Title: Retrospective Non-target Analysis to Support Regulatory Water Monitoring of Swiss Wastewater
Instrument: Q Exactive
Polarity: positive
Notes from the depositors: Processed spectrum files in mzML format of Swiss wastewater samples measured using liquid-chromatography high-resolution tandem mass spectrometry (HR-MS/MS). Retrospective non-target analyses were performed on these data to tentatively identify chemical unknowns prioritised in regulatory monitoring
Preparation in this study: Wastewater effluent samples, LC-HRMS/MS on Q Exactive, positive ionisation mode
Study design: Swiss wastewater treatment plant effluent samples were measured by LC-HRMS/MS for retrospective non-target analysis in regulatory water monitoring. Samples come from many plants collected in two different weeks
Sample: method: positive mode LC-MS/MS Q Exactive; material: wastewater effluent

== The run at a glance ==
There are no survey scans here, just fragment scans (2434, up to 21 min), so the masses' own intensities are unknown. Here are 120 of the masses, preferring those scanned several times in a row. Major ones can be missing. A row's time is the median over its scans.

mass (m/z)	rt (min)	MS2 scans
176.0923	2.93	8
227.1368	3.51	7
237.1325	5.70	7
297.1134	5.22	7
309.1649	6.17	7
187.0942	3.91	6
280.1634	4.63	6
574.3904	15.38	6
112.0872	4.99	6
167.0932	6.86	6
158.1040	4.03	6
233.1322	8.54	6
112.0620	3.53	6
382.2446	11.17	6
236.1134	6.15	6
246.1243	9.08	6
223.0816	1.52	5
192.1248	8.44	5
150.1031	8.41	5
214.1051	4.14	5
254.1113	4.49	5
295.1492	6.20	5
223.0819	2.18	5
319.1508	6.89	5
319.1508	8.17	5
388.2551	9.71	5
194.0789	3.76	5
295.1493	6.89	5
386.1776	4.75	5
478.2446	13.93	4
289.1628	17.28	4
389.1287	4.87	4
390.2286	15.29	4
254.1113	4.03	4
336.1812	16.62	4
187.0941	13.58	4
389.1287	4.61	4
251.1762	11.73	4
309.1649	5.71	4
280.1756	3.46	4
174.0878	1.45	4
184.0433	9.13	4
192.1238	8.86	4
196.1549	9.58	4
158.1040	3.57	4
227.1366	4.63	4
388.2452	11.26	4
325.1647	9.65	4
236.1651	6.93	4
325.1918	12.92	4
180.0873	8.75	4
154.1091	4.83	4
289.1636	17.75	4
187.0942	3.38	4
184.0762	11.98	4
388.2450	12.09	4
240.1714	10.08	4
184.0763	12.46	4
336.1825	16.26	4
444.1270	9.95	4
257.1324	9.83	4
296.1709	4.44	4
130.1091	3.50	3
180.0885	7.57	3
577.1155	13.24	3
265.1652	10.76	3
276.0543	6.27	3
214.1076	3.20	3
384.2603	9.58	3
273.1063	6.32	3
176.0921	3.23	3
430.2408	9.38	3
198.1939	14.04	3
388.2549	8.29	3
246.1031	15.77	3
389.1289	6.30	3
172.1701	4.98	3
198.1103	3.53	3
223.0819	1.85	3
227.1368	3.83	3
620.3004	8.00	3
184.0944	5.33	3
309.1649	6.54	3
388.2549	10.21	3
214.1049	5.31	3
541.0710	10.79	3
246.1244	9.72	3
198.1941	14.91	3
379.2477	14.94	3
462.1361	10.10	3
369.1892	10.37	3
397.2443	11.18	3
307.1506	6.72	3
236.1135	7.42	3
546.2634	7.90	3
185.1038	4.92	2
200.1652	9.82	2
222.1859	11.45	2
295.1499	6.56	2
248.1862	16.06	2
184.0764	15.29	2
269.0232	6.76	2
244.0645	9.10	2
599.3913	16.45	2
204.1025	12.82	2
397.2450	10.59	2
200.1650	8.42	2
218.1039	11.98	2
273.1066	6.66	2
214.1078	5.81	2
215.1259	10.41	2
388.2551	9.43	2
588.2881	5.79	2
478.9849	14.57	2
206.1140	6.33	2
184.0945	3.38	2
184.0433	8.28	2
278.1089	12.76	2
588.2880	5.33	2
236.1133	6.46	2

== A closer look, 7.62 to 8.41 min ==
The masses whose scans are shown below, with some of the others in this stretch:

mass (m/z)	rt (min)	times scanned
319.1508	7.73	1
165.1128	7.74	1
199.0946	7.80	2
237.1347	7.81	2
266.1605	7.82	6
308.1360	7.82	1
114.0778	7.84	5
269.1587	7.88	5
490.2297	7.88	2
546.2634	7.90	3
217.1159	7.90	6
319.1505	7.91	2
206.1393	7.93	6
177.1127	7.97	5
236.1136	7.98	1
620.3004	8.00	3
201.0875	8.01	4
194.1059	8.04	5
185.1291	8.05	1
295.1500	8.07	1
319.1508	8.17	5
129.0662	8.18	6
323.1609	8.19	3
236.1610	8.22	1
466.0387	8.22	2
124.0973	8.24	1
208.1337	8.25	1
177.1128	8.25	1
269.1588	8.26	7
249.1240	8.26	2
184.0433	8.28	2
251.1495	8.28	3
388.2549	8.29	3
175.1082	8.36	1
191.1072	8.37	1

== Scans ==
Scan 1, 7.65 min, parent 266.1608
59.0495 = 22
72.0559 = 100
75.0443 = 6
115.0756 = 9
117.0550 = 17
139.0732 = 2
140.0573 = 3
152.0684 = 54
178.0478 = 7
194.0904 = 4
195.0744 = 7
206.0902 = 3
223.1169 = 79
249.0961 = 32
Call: The ion is C11H24NO6+. This scan alone may not settle the call.

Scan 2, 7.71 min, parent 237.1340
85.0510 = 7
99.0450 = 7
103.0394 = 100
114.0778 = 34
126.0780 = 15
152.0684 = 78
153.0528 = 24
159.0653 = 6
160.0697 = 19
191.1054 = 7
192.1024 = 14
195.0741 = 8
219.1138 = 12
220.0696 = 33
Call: Ion C10H21O6+, likely [M+H]+ of C10H20O6; structure open. This scan alone may not settle the call. (p = 0.80).
Annotated peaks:
  m/z 159.0653 C7H11O4+
  m/z 103.0394 C4H7O3+
  m/z 99.0450 C5H7O2+

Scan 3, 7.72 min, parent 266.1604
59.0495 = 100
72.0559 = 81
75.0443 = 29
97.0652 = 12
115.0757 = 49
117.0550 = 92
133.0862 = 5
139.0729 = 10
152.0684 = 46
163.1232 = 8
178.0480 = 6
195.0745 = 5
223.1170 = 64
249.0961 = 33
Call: Ion C11H24NO6+, likely [M+NH4]+ of C11H20O6; structure open. This scan alone may not settle the call. (p = 0.86).
Annotated peaks:
  m/z 133.0862 C6H13O3+
  m/z 117.0550 C5H9O3+
  m/z 115.0757 C6H11O2+
  m/z 97.0652 C6H9O+
  m/z 75.0443 C3H7O2+
  m/z 59.0495 C3H7O+

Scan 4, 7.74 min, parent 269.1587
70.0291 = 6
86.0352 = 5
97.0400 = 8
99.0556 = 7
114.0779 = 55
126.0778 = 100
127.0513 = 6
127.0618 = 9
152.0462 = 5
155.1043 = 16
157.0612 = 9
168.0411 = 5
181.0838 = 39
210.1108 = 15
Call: By mass alone: 99.0556 C4H7N2O+, 70.0291 C3H4NO+.

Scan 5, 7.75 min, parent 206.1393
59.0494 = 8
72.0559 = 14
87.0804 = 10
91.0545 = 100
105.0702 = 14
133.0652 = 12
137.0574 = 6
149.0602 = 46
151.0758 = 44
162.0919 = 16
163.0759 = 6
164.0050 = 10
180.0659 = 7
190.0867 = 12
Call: Best ion formula, uncertain: C9H20NO4+. Another ion of the same compound would help confirm this.

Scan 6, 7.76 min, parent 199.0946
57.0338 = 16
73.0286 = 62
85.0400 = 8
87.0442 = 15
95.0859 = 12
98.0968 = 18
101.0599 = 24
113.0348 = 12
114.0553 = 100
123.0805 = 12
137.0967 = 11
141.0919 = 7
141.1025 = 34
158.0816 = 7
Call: By mass alone: 158.0816 C7H12NO3+, 141.1025 C7H13N2O+, 123.0805 C8H11O+, 101.0599 C5H9O2+, 87.0442 C4H7O2+, 73.0286 C3H5O2+, 57.0338 C3H5O+.

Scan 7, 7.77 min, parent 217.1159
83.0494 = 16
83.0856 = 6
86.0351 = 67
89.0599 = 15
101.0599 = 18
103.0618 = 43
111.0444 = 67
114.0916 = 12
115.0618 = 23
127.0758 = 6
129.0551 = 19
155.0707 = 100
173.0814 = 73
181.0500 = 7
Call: By mass alone: 89.0599 C4H9O2+. Often a marker: 89.0599 (polyethylene glycol unit); isomers are possible.

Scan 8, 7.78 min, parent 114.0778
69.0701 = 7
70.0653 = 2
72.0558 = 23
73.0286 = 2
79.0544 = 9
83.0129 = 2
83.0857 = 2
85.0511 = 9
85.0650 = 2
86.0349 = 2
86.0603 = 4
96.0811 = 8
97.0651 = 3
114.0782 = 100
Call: Ion C3H8N5+, likely [M+H]+ of C3H7N5; structure open.

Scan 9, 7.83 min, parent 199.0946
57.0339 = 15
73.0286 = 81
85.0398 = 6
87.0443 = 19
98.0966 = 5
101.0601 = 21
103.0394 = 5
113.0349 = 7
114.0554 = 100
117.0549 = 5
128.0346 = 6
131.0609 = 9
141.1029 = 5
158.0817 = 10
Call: Ion C8H16NaO4+, likely [M+Na]+ of C8H16O4; structure open. Another ion of the same compound would help confirm this. (p = 0.84).
Annotated peaks:
  m/z 117.0549 C5H9O3+ (C3H7NaO lost)
  m/z 103.0394 C4H7O3+ (C4H9NaO lost)
  m/z 101.0601 C5H9O2+ (C3H7NaO2 lost)
  m/z 87.0443 C4H7O2+
  m/z 73.0286 C3H5O2+
  m/z 57.0339 C3H5O+

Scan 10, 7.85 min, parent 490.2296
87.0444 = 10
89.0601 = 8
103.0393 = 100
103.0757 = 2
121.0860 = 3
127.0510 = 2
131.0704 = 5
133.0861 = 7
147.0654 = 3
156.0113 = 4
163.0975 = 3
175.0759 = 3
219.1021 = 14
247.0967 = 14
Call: Candidate ion formulas, none certain: C22H36NO11+, score 0.90. If right, neutral C22H32O11, [M+NH4]+. If C22H36NO11+: assigned ions: 247.0967 C14H15O4+, 219.1021 C13H15O3+, 133.0861 C6H13O3+, 131.0704 C6H11O3+, 103.0393 C4H7O3+, 89.0601 C4H9O2+, 87.0444 C4H7O2+.

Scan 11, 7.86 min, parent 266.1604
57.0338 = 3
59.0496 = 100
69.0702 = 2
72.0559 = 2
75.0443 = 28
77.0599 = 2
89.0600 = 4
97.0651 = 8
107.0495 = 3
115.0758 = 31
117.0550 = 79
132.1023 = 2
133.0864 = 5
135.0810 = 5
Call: Ion C11H24NO6+, likely [M+NH4]+ of C11H20O6; structure open. (p = 0.92).
Annotated peaks:
  m/z 135.0810 C9H11O+
  m/z 133.0864 C6H13O3+
  m/z 117.0550 C5H9O3+
  m/z 115.0758 C6H11O2+
  m/z 97.0651 C6H9O+
  m/z 75.0443 C3H7O2+
  m/z 59.0496 C3H7O+

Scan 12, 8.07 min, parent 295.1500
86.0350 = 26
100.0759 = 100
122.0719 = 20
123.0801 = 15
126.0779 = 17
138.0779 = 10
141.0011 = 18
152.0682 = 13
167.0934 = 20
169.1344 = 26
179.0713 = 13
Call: By mass alone: 169.1344 C9H17N2O+, 167.0934 C7H11N4O+, 138.0779 C5H8N5+, 122.0719 C6H8N3+, 100.0759 C5H10NO+.

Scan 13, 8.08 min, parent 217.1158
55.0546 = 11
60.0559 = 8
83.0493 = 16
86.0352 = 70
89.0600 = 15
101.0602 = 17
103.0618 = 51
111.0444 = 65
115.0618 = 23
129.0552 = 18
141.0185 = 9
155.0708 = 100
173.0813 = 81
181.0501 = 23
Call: By mass alone: 89.0600 C4H9O2+. Often a marker: 89.0600 (polyethylene glycol unit); isomers are possible.

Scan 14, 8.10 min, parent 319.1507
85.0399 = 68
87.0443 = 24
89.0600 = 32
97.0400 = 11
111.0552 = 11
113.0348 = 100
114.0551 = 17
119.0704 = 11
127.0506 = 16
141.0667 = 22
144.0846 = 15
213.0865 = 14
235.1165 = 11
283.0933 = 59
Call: Ion C13H23N2O7+, likely [M+H]+ of C13H22N2O7; structure open. (p = 0.88).
Annotated peaks:
  m/z 141.0667 C6H9N2O2+
  m/z 127.0506 C5H7N2O2+
  m/z 119.0704 C5H11O3+
  m/z 114.0551 C5H8NO2+
  m/z 113.0348 C4H5N2O2+
  m/z 111.0552 C5H7N2O+
  m/z 97.0400 C4H5N2O+
  m/z 89.0600 C4H9O2+
  m/z 87.0443 C4H7O2+
  m/z 85.0399 C3H5N2O+

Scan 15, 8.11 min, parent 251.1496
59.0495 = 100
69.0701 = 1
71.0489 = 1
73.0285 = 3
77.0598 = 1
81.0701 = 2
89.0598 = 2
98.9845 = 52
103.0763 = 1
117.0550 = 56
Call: Ion C11H23O6+, likely [M+H]+ of C11H22O6; structure open. (p = 0.84).
Annotated peaks:
  m/z 117.0550 C5H9O3+
  m/z 59.0495 C3H7O+

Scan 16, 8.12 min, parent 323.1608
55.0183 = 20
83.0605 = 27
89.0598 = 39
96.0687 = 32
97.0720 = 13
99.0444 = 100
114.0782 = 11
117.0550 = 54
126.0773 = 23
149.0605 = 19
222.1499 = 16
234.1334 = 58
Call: By mass alone: 117.0550 C5H9O3+, 99.0444 C5H7O2+, 89.0598 C4H9O2+, 83.0605 C4H7N2+, 55.0183 C3H3O+. Often a marker: 89.0598 (polyethylene glycol unit); isomers are possible.

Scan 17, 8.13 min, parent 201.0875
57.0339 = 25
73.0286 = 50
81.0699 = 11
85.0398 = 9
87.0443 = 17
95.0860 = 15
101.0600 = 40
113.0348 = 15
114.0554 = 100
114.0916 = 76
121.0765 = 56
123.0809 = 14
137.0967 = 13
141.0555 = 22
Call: Best ion formula, uncertain: C8H13N2O4+. (p = 0.84).
Annotated peaks:
  m/z 141.0555 C7H9O3+ (CH4N2O lost)
  m/z 121.0765 C7H9N2+ (CH4O4 lost)
  m/z 114.0916 C6H12NO+ (C2HNO3 lost)
  m/z 114.0554 C5H8NO2+ (C3H5NO2 lost)
  m/z 113.0348 C4H5N2O2+ (C4H8O2 lost)
  m/z 101.0600 C5H9O2+
  m/z 95.0860 C7H11+
  m/z 87.0443 C4H7O2+
  m/z 85.0398 C3H5N2O+
  m/z 81.0699 C6H9+
  m/z 73.0286 C3H5O2+
  m/z 57.0339 C3H5O+

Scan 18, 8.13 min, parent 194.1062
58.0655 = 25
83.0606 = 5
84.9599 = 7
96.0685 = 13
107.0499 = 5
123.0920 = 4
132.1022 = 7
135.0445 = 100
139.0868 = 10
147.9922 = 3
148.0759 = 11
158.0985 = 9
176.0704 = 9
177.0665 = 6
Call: By mass alone: 139.0868 C7H11N2O+, 58.0655 C3H8N+.

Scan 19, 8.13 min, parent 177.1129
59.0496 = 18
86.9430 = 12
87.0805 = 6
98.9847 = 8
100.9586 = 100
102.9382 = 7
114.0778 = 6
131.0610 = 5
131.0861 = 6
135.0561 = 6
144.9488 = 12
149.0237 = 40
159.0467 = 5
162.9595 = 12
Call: By mass alone: 131.0610 C8H7N2+, 87.0805 C5H11O+, 59.0496 C3H7O+.

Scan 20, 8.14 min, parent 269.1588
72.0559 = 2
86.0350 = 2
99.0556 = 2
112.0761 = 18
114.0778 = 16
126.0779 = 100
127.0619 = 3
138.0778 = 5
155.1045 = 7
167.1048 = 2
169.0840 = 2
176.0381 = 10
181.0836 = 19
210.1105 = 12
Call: By mass alone: 112.0761 C6H10NO+.

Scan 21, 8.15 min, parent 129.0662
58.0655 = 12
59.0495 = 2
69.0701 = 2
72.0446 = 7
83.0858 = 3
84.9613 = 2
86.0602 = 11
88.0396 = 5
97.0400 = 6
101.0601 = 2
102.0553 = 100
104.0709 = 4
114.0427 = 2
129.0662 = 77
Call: Ion C5H9N2O2+, likely [M+H]+ of C5H8N2O2; structure open. (p = 0.81).
Annotated peaks:
  m/z 129.0662 C5H9N2O2+ precursor
  m/z 102.0553 C4H8NO2+ (HCN lost)
  m/z 97.0400 C4H5N2O+ (CH4O lost)
  m/z 88.0396 C3H6NO2+ (C2H3N lost)
  m/z 86.0602 C4H8NO+ (HNCO lost)
  m/z 72.0446 C3H6NO+ (C2H3NO lost)
  m/z 58.0655 C3H8N+ (C2HNO2 lost)

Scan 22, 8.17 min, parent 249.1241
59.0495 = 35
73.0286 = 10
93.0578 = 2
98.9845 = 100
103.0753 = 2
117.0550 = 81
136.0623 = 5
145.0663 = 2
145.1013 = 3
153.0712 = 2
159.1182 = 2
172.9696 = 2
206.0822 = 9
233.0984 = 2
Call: By mass alone: 117.0550 C5H9O3+, 73.0286 C3H5O2+, 59.0495 C3H7O+.

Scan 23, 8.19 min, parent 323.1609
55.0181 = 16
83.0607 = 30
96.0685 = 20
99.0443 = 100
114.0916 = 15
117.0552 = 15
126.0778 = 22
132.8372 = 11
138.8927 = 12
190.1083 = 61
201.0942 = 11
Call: Candidate ion formulas, none certain: C16H23N2O5+, score 0.86. If right, neutral C16H22N2O5, [M+H]+. If C16H23N2O5+: fragment formulas: 190.1083 C8H16NO4+, 117.0552 C5H9O3+, 114.0916 C6H12NO+, 99.0443 C5H7O2+, 83.0607 C4H7N2+, 55.0181 C3H3O+.

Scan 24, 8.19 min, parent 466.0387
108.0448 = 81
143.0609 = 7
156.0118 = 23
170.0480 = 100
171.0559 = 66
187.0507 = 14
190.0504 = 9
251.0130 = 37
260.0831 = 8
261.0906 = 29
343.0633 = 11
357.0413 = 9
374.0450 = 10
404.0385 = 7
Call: [M+H]+ of C18H15N3O8S2; a weak lead is CC(=O)Nc1ccc(N=Nc2c(S(=O)(=O)O)cc3cc(S(=O)(=O)O)ccc3c2O)cc1 or something close to it. (p = 0.50).
Annotated peaks:
  m/z 404.0385 C17H14N3O5S2+ (CH2O3 lost)
  m/z 374.0450 C16H12N3O6S+ (C2H4O2S lost)
  m/z 343.0633 C16H13N3O4S+•
  m/z 261.0906 C16H11N3O+•
  m/z 260.0831 C16H10N3O+
  m/z 190.0504 C10H8NO3+
  m/z 187.0507 C10H7N2O2+
  m/z 171.0559 C10H7N2O+
  m/z 156.0118 C6H6NO2S+
  m/z 143.0609 C9H7N2+
  m/z 108.0448 C6H6NO+

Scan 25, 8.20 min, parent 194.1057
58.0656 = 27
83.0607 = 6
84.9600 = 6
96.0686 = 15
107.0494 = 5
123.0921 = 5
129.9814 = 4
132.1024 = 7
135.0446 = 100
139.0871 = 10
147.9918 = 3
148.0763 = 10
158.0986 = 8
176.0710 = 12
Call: By mass alone: 139.0871 C7H11N2O+, 83.0607 C4H7N2+, 58.0656 C3H8N+.

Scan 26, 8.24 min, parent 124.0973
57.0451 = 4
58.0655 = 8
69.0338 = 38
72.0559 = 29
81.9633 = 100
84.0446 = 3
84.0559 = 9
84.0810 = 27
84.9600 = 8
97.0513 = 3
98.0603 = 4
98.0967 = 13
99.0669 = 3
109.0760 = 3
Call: By mass alone: 58.0655 C3H8N+.

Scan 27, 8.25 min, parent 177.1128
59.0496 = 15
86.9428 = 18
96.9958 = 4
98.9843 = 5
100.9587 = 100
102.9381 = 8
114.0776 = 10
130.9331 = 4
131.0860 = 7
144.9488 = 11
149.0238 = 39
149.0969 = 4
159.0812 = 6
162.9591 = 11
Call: By mass alone: 59.0496 C3H7O+.

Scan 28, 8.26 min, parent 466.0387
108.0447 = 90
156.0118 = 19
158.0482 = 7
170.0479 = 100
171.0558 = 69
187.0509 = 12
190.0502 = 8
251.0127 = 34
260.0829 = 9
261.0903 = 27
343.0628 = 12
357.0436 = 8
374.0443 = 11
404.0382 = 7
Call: [M+H]+ of C18H15N3O8S2; a weak lead is CC(=O)Nc1ccc(N=Nc2c(S(=O)(=O)O)cc3cc(S(=O)(=O)O)ccc3c2O)cc1 or something close to it. (p = 0.50).
Annotated peaks:
  m/z 404.0382 C17H14N3O5S2+ (CH2O3 lost)
  m/z 374.0443 C16H12N3O6S+ (C2H4O2S lost)
  m/z 343.0628 C16H13N3O4S+•
  m/z 261.0903 C16H11N3O+•
  m/z 260.0829 C16H10N3O+
  m/z 190.0502 C10H8NO3+
  m/z 187.0509 C10H7N2O2+
  m/z 171.0558 C10H7N2O+
  m/z 156.0118 C6H6NO2S+
  m/z 108.0447 C6H6NO+

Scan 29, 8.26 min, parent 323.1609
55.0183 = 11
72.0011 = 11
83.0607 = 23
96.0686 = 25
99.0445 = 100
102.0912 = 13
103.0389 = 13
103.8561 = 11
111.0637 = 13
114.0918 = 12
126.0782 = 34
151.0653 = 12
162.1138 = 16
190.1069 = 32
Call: By mass alone: 114.0918 C6H12NO+, 103.0389 C4H7O3+, 102.0912 C5H12NO+, 99.0445 C5H7O2+, 83.0607 C4H7N2+, 55.0183 C3H3O+.

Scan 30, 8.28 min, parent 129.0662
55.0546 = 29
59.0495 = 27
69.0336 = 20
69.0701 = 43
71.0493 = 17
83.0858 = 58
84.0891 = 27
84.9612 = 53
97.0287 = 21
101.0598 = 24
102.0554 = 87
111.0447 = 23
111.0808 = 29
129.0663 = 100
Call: Ion C5H9N2O2+, likely [M+H]+ of C5H8N2O2; structure open.

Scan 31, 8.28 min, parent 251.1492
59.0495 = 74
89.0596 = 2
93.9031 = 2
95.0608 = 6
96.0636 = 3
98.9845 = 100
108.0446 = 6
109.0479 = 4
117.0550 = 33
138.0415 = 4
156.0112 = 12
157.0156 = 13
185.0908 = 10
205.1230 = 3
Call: By mass alone: 117.0550 C5H9O3+, 108.0446 C6H6NO+, 95.0608 C5H7N2+, 59.0495 C3H7O+.

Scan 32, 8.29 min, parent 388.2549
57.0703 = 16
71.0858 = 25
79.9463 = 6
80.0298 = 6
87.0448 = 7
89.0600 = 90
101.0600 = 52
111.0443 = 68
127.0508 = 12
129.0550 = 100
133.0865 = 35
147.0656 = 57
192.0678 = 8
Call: Reads as magnesium adduct ion (MgC18H38NO6+). (p = 0.58)

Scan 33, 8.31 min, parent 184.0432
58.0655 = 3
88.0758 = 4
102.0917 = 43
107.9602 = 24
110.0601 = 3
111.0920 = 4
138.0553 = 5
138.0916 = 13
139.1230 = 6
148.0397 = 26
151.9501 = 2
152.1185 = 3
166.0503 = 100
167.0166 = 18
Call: Precursor loses NH3 to 167.0166.

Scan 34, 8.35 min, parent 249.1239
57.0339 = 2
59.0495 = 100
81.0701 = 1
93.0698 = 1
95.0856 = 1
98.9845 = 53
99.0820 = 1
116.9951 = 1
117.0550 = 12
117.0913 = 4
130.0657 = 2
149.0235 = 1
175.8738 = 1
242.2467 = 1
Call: By mass alone: 117.0550 C5H9O3+, 59.0495 C3H7O+.

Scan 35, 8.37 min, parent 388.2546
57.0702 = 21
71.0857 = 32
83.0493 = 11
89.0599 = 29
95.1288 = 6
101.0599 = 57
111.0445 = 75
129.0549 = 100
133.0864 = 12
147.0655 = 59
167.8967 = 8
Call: Reads as magnesium adduct ion (MgC18H38NO6+). (p = 0.58)

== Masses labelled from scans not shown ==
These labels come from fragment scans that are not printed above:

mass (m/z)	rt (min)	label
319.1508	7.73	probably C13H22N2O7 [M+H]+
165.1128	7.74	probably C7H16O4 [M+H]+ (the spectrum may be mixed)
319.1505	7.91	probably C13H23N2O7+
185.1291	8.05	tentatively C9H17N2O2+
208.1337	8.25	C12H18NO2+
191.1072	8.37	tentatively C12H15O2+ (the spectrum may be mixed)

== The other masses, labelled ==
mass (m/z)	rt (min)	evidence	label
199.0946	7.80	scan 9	probably C8H16O4 [M+Na]+
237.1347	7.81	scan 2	probably C10H20O6 [M+H]+
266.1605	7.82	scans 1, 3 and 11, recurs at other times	probably C11H20O6 [M+NH4]+ (perhaps background, or a peak's tail)
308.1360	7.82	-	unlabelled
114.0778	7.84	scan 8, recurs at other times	probably C3H7N5 [M+H]+ (perhaps background, or a peak's tail)
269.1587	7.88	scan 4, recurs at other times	unlabelled (perhaps background, or a peak's tail)
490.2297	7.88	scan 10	unlabelled
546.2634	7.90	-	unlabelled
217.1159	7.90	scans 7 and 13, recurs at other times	unlabelled (perhaps background, or a peak's tail)
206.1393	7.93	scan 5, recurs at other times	tentatively C9H20NO4+ (perhaps background, or a peak's tail)
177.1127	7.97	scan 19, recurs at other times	unlabelled (perhaps background, or a peak's tail)
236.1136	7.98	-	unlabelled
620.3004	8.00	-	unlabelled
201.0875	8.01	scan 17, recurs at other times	tentatively C8H13N2O4+ (perhaps background, or a peak's tail)
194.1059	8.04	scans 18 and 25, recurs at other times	unlabelled (perhaps background, or a peak's tail)
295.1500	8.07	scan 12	unlabelled
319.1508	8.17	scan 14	probably C13H22N2O7 [M+H]+
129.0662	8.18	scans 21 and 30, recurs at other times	probably C5H8N2O2 [M+H]+ (perhaps background, or a peak's tail)
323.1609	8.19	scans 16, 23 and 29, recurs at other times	unlabelled (perhaps background, or a peak's tail)
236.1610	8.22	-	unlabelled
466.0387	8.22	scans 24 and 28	tentatively CC(=O)Nc1ccc(N=Nc2c(S(=O)(=O)O)cc3cc(S(=O)(=O)O)ccc3c2O)cc1 or an isomer, C18H15N3O8S2 [M+H]+
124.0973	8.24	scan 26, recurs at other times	unlabelled (perhaps background, or a peak's tail)
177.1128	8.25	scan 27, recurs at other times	unlabelled (perhaps background, or a peak's tail)
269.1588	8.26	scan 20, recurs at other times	unlabelled (perhaps background, or a peak's tail)
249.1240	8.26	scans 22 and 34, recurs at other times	unlabelled (perhaps background, or a peak's tail)
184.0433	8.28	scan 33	unlabelled
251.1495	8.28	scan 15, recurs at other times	probably C11H22O6 [M+H]+ (perhaps background, or a peak's tail)
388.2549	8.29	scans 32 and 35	probably a magnesium adduct ion
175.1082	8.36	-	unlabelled